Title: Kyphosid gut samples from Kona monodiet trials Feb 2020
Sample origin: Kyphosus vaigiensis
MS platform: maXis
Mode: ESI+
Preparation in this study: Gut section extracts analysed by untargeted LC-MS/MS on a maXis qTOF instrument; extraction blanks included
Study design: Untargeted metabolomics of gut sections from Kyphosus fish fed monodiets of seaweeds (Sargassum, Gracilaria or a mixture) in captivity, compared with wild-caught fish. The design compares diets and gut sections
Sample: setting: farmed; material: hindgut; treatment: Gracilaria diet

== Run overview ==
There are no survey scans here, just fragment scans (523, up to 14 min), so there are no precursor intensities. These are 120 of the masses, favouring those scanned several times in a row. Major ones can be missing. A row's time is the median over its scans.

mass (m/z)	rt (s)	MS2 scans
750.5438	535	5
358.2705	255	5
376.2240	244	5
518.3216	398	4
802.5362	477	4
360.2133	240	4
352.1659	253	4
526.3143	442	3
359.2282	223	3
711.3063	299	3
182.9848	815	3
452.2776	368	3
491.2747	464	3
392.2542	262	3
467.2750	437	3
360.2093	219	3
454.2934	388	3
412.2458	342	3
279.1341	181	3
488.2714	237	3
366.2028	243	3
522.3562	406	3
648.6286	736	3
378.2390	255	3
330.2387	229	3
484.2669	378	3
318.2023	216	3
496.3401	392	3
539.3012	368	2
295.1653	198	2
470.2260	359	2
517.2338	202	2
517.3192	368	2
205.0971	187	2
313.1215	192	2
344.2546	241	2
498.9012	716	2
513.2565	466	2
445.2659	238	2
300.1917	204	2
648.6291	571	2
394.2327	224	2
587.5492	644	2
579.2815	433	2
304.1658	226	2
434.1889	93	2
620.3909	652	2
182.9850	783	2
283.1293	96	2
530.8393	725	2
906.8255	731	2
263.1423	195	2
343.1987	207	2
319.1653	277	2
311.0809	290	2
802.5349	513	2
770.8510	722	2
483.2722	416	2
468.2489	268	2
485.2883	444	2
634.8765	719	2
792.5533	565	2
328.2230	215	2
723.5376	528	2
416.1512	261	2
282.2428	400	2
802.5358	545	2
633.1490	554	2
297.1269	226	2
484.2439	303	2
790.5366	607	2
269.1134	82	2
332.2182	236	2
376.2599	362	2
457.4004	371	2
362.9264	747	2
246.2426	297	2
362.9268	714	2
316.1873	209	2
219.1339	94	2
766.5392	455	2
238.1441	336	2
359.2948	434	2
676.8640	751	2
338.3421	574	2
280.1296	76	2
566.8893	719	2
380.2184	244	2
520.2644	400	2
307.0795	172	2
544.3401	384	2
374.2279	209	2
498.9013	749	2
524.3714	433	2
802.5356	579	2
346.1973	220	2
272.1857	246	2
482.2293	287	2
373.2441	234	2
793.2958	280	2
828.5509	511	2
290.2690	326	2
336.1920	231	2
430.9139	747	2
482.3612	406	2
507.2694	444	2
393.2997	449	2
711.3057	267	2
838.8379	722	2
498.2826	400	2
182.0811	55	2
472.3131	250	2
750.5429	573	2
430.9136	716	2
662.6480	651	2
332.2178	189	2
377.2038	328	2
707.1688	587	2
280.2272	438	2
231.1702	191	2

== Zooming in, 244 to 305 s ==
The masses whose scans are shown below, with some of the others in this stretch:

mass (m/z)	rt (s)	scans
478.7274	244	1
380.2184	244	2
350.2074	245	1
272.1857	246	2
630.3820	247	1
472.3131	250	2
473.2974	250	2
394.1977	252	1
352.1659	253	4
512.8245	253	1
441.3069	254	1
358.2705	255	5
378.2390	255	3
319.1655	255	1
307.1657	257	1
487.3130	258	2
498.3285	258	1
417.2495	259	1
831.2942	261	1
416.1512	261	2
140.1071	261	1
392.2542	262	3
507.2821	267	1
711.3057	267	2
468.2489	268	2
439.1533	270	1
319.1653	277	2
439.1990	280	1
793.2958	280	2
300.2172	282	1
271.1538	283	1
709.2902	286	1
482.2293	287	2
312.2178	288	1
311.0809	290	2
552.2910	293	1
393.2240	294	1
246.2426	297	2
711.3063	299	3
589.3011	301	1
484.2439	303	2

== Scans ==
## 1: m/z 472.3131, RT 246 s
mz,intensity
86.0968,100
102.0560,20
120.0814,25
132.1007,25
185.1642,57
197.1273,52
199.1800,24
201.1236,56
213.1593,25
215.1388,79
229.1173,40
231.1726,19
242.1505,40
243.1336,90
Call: Best ion formula, uncertain: C22H42N5O6+. This scan alone may not settle the call.

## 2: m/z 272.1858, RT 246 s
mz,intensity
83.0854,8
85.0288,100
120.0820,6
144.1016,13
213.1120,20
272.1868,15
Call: Assigned product ions: 213.1120 C11H17O4+, 144.1016 C7H14NO2+, 85.0288 C4H5O2+, 83.0854 C6H11+. CAR 7:1, C14H25NO4, [M+H]+; acylcarnitine by its class-specific fragments.

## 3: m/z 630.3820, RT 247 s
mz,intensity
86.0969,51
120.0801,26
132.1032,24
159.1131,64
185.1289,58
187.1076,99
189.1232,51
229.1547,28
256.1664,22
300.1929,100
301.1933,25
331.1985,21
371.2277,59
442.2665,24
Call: Best ion formula, uncertain: C28H52N7O9+.
Candidates for C28H51N7O9 [M+H]+, with the chance of each: CCC(C)C(NC(=O)CNC(=O)C(N)CO)C(=O)NC(C)C(=O)NC(C(=O)NC(C)C(=O)NC(CC(C)C)C(=O)O)C(C)C 0.10; other 0.90

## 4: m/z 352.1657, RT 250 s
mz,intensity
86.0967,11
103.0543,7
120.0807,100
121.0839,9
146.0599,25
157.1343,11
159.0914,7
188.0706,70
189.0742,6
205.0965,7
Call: Fragments: 188.0706 C11H10NO2+, 159.0914 C10H11N2+, 146.0599 C9H8NO+, 120.0807 C8H10N+, 103.0543 C8H7+, 86.0967 C5H12N+. H-phe-trp-oh, C20H21N3O3, [M+H]+, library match (level 2). SMILES c1(CC(NC(=O)C(N)Cc2ccccc2)C(=O)O)c[nH]c2ccccc12. Compound class: Organic acids and derivatives > Carboxylic acids and derivatives.

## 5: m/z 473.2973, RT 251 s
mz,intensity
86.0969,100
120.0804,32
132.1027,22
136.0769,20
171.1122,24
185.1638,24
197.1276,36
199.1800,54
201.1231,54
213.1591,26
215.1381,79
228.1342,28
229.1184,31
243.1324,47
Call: Assigned ions: 215.1381 C10H19N2O3+, 199.1800 C11H23N2O+, 86.0969 C5H12N+. Likely formula C22H40N4O7 ([M+H]+, ion C22H41N4O7+).

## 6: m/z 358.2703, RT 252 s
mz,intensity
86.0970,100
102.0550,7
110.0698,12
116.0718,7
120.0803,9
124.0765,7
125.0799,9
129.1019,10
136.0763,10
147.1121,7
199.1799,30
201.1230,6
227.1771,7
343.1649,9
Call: Assigned product ions: 199.1799 C11H23N2O+, 86.0970 C5H12N+. Likely formula C18H35N3O4 ([M+H]+, ion C18H36N3O4+).
Candidates for C18H35N3O4 [M+H]+, with the chance of each: Leu-leu-leu, CC(C)CC(N)C(=O)NC(CC(C)C)C(=O)NC(CC(C)C)C(=O)O 0.13; Leu-Leu-Ile, CCC(C)C(NC(=O)C(CC(C)C)NC(=O)C(N)CC(C)C)C(=O)O 0.04; Ile-Ile-Ile, CCC(C)C(N)C(=O)NC(C(=O)NC(C(=O)O)C(C)CC)C(C)CC 0.03; other 0.80

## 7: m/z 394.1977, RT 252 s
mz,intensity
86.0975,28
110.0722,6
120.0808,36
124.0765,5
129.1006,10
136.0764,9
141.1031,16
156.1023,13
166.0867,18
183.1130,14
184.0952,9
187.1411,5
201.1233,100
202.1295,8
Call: Fragments: 201.1233 C9H17N2O3+, 120.0808 C8H10N+. Likely formula C19H27N3O6 ([M+H]+, ion C19H28N3O6+). Likely class: Polypeptides.
Candidates for C19H27N3O6 [M+H]+, with the chance of each: Asp-Ile-Phe, CCC(C)C(NC(=O)C(N)CC(=O)O)C(=O)NC(Cc1ccccc1)C(=O)O 0.52; Asp-Leu-Phe, CC(C)CC(NC(=O)C(N)CC(=O)O)C(=O)NC(Cc1ccccc1)C(=O)O 0.07; other 0.41

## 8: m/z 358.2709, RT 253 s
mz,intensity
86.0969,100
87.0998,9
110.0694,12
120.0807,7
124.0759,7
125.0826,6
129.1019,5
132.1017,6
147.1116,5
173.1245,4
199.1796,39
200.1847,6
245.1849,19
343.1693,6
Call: Assigned ions: 199.1796 C11H23N2O+, 86.0969 C5H12N+. Likely formula C18H35N3O4 ([M+H]+, ion C18H36N3O4+).
Candidates for C18H35N3O4 [M+H]+, with the chance of each: Leu-leu-leu, CC(C)CC(N)C(=O)NC(CC(C)C)C(=O)NC(CC(C)C)C(=O)O 0.15; Ile-Ile-Ile, CCC(C)C(N)C(=O)NC(C(=O)NC(C(=O)O)C(C)CC)C(C)CC 0.04; other 0.81

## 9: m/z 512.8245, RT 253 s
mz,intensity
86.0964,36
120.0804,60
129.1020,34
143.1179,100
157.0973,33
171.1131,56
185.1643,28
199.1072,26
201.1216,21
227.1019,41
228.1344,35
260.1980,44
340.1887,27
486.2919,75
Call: Small ions: 171.1131 C8H15N2O2+, 143.1179 C7H15N2O+, 129.1020 C6H13N2O+, 120.0804 C8H10N+, 86.0964 C5H12N+. Often a marker: 120.0804 (phenylalanine immonium), 86.0964 (leucine or isoleucine immonium); isomers are possible.

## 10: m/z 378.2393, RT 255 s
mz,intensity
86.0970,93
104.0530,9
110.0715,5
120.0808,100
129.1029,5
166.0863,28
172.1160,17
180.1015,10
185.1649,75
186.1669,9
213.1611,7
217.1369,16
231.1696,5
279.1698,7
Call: Fragment formulas: 120.0808 C8H10N+, 86.0970 C5H12N+. Likely formula C20H31N3O4 ([M+H]+, ion C20H32N3O4+). Likely class: Polypeptides.
Candidates for C20H31N3O4 [M+H]+, with the chance of each: Val-Leu-Phe, CC(C)CC(NC(=O)C(N)C(C)C)C(=O)NC(Cc1ccccc1)C(=O)O 0.19; Val-Ile-Phe, CCC(C)C(NC(=O)C(N)C(C)C)C(=O)NC(Cc1ccccc1)C(=O)O 0.08; other 0.73

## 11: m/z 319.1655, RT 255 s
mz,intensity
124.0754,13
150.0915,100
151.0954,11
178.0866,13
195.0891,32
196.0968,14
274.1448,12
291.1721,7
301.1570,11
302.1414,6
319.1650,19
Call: Assigned product ions: 196.0968 C10H14NO3+, 150.0915 C9H12NO+. Ion formula C17H23N2O4+; adduct and structure open.

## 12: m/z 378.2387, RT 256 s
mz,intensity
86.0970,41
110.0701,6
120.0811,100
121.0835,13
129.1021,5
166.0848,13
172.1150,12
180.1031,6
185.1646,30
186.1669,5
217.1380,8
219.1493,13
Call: Fragment formulas: 219.1493 C13H19N2O+, 185.1646 C10H21N2O+, 129.1021 C6H13N2O+, 120.0811 C8H10N+, 86.0970 C5H12N+. Likely formula C20H31N3O4 ([M+H]+, ion C20H32N3O4+).
Candidates for C20H31N3O4 [M+H]+, with the chance of each: Val-Leu-Phe, CC(C)CC(NC(=O)C(N)C(C)C)C(=O)NC(Cc1ccccc1)C(=O)O 0.19; Val-Ile-Phe, CCC(C)C(NC(=O)C(N)C(C)C)C(=O)NC(Cc1ccccc1)C(=O)O 0.08; other 0.73

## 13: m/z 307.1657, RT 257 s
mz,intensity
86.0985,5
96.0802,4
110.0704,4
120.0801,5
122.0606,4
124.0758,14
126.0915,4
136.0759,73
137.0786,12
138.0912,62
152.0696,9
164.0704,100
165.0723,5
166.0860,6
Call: Best ion formula, uncertain: C16H23N2O4+. This spectrum alone may not be enough to confirm it.

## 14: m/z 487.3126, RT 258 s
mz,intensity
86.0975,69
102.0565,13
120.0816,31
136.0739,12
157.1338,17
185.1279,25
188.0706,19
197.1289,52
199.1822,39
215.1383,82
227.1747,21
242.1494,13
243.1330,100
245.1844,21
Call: Assigned product ions: 243.1330 C11H19N2O4+, 215.1383 C10H19N2O3+. Likely formula C23H42N4O7 ([M+H]+, ion C23H43N4O7+).

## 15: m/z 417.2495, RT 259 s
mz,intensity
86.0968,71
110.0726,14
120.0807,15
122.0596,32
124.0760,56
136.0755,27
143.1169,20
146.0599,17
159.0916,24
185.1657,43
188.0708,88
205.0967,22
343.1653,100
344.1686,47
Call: Fragments: 343.1653 C19H23N2O4+, 188.0708 C11H10NO2+, 185.1657 C10H21N2O+, 124.0760 C7H10NO+, 122.0596 C7H8NO+, 86.0968 C5H12N+. [M+H]+ of C22H32N4O4; a weak lead is CC(C)CC(NC(=O)C(N)C(C)C)C(=O)NC(Cc1c[nH]c2ccccc12)C(=O)O or something close to it.
Candidates for C22H32N4O4 [M+H]+, with the chance of each: CC(C)CC(NC(=O)C(N)C(C)C)C(=O)NC(Cc1c[nH]c2ccccc12)C(=O)O 0.20; CC(C)CC(N)C(=O)NC(C(=O)NC(Cc1c[nH]c2ccccc12)C(=O)O)C(C)C 0.06; CCC(C)C(NC(=O)C(N)C(C)C)C(=O)NC(Cc1c[nH]c2ccccc12)C(=O)O 0.06; CCC(C)C(N)C(=O)NC(C(=O)NC(Cc1c[nH]c2ccccc12)C(=O)O)C(C)C 0.05; other 0.63

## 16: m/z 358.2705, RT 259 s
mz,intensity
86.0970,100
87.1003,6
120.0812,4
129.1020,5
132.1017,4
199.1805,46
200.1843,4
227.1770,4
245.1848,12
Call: Likely formula C18H35N3O4 ([M+H]+, ion C18H36N3O4+).
Candidates for C18H35N3O4 [M+H]+, with the chance of each: Leu-leu-leu, CC(C)CC(N)C(=O)NC(CC(C)C)C(=O)NC(CC(C)C)C(=O)O 0.15; Ile-Ile-Ile, CCC(C)C(N)C(=O)NC(C(=O)NC(C(=O)O)C(C)CC)C(C)CC 0.04; other 0.81

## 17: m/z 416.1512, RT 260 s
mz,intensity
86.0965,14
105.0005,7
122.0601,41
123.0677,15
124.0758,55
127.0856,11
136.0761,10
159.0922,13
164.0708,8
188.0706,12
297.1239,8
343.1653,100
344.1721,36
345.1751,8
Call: Small ions: 159.0922 C10H11N2+, 136.0761 C8H10NO+, 124.0758 C7H10NO+, 122.0601 C7H8NO+, 86.0965 C5H12N+.

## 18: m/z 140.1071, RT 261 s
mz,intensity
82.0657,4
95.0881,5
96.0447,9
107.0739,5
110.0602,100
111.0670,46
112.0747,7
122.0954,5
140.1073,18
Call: Likely formula C8H13NO ([M+H]+, ion C8H14NO+). This spectrum alone may not be enough to confirm it.

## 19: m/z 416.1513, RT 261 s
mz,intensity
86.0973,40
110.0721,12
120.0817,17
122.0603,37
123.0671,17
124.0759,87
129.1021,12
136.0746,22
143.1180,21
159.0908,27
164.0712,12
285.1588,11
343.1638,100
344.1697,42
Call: Small ions: 143.1180 C7H15N2O+, 129.1021 C6H13N2O+, 124.0759 C7H10NO+, 122.0603 C7H8NO+.

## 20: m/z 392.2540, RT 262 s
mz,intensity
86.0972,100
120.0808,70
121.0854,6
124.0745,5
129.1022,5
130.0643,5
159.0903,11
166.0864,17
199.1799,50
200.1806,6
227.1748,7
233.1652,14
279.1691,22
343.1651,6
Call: Fragment formulas: 279.1691 C15H23N2O3+, 199.1799 C11H23N2O+, 120.0808 C8H10N+, 86.0972 C5H12N+. Likely formula C21H33N3O4 ([M+H]+, ion C21H34N3O4+). Likely class: Polypeptides.
Candidates for C21H33N3O4 [M+H]+, with the chance of each: Leu-Leu-Phe, CC(C)CC(N)C(=O)NC(CC(C)C)C(=O)NC(Cc1ccccc1)C(=O)O 0.14; Ile-Leu-Phe, CCC(C)C(N)C(=O)NC(CC(C)C)C(=O)NC(Cc1ccccc1)C(=O)O 0.05; Ile-Ile-Phe, CCC(C)C(N)C(=O)NC(C(=O)NC(Cc1ccccc1)C(=O)O)C(C)CC 0.04; Leu-Ile-Phe, CCC(C)C(NC(=O)C(N)CC(C)C)C(=O)NC(Cc1ccccc1)C(=O)O 0.03; other 0.74

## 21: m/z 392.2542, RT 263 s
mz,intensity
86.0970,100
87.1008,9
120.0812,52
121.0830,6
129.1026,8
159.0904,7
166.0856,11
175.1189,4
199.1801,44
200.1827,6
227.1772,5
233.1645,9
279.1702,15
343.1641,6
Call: Assigned product ions: 279.1702 C15H23N2O3+, 233.1645 C14H21N2O+, 199.1801 C11H23N2O+, 166.0856 C9H12NO2+, 120.0812 C8H10N+, 86.0970 C5H12N+. Likely formula C21H33N3O4 ([M+H]+, ion C21H34N3O4+).
Candidates for C21H33N3O4 [M+H]+, with the chance of each: Leu-Leu-Phe, CC(C)CC(N)C(=O)NC(CC(C)C)C(=O)NC(Cc1ccccc1)C(=O)O 0.14; Ile-Leu-Phe, CCC(C)C(N)C(=O)NC(CC(C)C)C(=O)NC(Cc1ccccc1)C(=O)O 0.05; Ile-Ile-Phe, CCC(C)C(N)C(=O)NC(C(=O)NC(Cc1ccccc1)C(=O)O)C(C)CC 0.04; Leu-Ile-Phe, CCC(C)C(NC(=O)C(N)CC(C)C)C(=O)NC(Cc1ccccc1)C(=O)O 0.03; other 0.74

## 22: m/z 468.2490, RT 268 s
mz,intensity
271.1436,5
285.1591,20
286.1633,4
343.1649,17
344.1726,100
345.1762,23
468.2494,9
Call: Ion formula C26H34N3O5+; adduct and structure open. Possibly formed in the source.

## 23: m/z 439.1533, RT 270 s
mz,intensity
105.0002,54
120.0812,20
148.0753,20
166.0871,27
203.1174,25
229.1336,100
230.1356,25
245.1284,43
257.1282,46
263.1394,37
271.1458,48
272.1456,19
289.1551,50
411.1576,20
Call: Precursor loses CO to 411.1576. Small ions: 120.0812 C8H10N+. Often a marker: 120.0812 (phenylalanine immonium); isomers are possible.

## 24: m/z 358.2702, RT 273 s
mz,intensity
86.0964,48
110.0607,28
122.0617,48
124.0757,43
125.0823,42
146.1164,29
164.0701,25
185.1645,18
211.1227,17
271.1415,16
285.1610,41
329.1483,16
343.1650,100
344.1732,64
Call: Small ions: 125.0823 C5H9N4+, 124.0757 C7H10NO+, 110.0607 C6H8NO+, 86.0964 C5H12N+. Often a marker: 86.0964 (leucine or isoleucine immonium); isomers are possible.

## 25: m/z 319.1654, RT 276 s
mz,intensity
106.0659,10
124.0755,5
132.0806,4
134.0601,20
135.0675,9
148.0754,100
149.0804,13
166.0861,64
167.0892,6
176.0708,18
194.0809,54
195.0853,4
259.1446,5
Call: Fragments: 194.0809 C10H12NO3+, 166.0861 C9H12NO2+, 148.0754 C9H10NO+, 134.0601 C8H8NO+. Likely formula C17H22N2O4 ([M+H]+, ion C17H23N2O4+).

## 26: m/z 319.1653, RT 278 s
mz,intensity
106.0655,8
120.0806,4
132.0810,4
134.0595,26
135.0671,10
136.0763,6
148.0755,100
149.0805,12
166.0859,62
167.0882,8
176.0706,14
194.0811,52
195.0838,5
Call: Fragments: 194.0811 C10H12NO3+, 166.0859 C9H12NO2+, 148.0755 C9H10NO+, 134.0595 C8H8NO+. Likely formula C17H22N2O4 ([M+H]+, ion C17H23N2O4+).

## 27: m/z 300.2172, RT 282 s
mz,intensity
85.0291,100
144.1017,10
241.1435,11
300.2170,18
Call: Fragments are those of a acylcarnitine. Mass fits CAR 9:1, C16H29NO4, as [M+H]+.

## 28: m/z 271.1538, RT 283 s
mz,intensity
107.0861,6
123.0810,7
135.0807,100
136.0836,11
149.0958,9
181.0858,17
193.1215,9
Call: Candidate ion formulas, none certain: C14H23O5+ 0.89. If right, neutral C14H22O5, [M+H]+. Assuming C14H23O5+: assigned ions: 193.1215 C12H17O2+, 181.0858 C10H13O3+, 149.0958 C10H13O+, 135.0807 C9H11O+, 123.0810 C8H11O+, 107.0861 C8H11+.

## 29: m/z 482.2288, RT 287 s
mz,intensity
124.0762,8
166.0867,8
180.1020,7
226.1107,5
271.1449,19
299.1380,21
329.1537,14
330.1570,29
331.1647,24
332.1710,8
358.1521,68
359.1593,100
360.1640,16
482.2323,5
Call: Fragments: 359.1593 C19H23N2O5+, 331.1647 C18H23N2O4+, 329.1537 C23H21O2+, 299.1380 C17H19N2O3+, 271.1449 C16H19N2O2+, 124.0762 C7H10NO+. Likely formula C26H31N3O6 ([M+H]+, ion C26H32N3O6+). Likely class: Tetrapyrroles and derivatives.

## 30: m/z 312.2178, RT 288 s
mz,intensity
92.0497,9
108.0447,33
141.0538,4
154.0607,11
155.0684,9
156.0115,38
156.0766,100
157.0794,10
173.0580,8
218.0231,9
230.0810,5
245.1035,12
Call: Small ions: 108.0447 C6H6NO+, 92.0497 C6H6N+.

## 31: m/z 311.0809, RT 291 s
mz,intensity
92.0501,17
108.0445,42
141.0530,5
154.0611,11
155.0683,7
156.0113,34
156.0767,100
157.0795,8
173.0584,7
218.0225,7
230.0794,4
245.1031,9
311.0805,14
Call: Assigned ions: 156.0767 C6H10N3O2+, 156.0113 C6H6NO2S+, 108.0445 C6H6NO+. Likely Sulfadimethoxine, COc1cc(NS(=O)(=O)c2ccc(N)cc2)nc(OC)n1 (C12H14N4O4S, [M+H]+). Likely class: Benzene and substituted derivatives.
Candidates for C12H14N4O4S [M+H]+, with the chance of each: Sulfadimethoxine, COc1cc(NS(=O)(=O)c2ccc(N)cc2)nc(OC)n1 0.79; sulphamoprine, COc1cc(OC)nc(NS(=O)(=O)c2ccc(N)cc2)n1 0.09; Sulfadoxine, COc1ncnc(NS(=O)(=O)c2ccc(N)cc2)c1OC 0.05; other 0.07

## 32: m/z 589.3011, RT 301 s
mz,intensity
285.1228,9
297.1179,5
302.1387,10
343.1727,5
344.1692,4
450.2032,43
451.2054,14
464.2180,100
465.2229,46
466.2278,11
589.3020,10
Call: Fragment formulas: 464.2180 C26H30N3O5+, 450.2032 C25H28N3O5+. Likely formula C33H40N4O6 ([M+H]+, ion C33H41N4O6+).
Candidates for C33H40N4O6 [M+H]+, with the chance of each: CC=C1C(=CC2=NC(=Cc3[nH]c(CC4NC(=O)C(CC)=C4C)c(C)c3CCC(=O)O)C(CCC(=O)O)=C2C)NC(=O)C1C (in silico) 0.13; other 0.87

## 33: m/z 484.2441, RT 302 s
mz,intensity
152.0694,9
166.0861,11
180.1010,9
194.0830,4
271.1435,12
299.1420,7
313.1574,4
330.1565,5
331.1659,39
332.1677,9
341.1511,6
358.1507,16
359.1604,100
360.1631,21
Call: Fragment formulas: 359.1604 C19H23N2O5+, 331.1659 C18H23N2O4+, 313.1574 C23H21O+, 271.1435 C16H19N2O2+, 180.1010 C10H14NO2+, 166.0861 C9H12NO2+. Ion formula C26H34N3O6+; adduct and structure open. Likely class: Tetrapyrroles and derivatives.

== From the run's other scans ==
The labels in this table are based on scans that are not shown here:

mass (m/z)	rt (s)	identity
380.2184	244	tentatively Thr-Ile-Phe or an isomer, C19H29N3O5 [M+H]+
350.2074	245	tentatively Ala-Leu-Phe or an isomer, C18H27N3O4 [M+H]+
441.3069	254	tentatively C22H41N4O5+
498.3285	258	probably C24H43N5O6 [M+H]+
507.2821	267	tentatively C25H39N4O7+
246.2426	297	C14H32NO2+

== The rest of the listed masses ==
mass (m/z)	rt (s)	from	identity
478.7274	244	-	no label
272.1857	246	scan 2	CAR 7:1, C14H25NO4 [M+H]+
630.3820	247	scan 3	tentatively C28H52N7O9+
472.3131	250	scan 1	tentatively C22H42N5O6+
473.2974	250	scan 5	probably C22H40N4O7 [M+H]+
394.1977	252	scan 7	probably C19H27N3O6 [M+H]+
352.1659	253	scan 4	putatively H-phe-trp-oh, C20H21N3O3 [M+H]+
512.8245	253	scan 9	no label
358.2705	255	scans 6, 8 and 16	probably C18H35N3O4 [M+H]+
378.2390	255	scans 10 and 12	probably C20H31N3O4 [M+H]+
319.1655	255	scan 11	C17H23N2O4+
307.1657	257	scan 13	tentatively C16H23N2O4+
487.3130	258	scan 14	probably C23H42N4O7 [M+H]+
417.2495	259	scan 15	tentatively CC(C)CC(NC(=O)C(N)C(C)C)C(=O)NC(Cc1c[nH]c2ccccc12)C(=O)O or an isomer, C22H32N4O4 [M+H]+
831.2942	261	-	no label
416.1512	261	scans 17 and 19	no label
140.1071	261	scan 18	probably C8H13NO [M+H]+
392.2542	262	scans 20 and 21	probably C21H33N3O4 [M+H]+
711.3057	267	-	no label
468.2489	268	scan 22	probably C26H34N3O5+
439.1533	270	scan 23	no label
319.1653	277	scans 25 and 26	probably C17H22N2O4 [M+H]+
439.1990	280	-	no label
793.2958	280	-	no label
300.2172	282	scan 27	CAR 9:1, C16H29NO4 [M+H]+
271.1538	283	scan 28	no label
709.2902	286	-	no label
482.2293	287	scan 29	probably C26H31N3O6 [M+H]+
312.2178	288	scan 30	no label
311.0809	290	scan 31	likely Sulfadimethoxine, C12H14N4O4S [M+H]+, often an added standard
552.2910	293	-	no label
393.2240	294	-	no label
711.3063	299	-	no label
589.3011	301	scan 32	probably C33H40N4O6 [M+H]+
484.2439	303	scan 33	C26H34N3O6+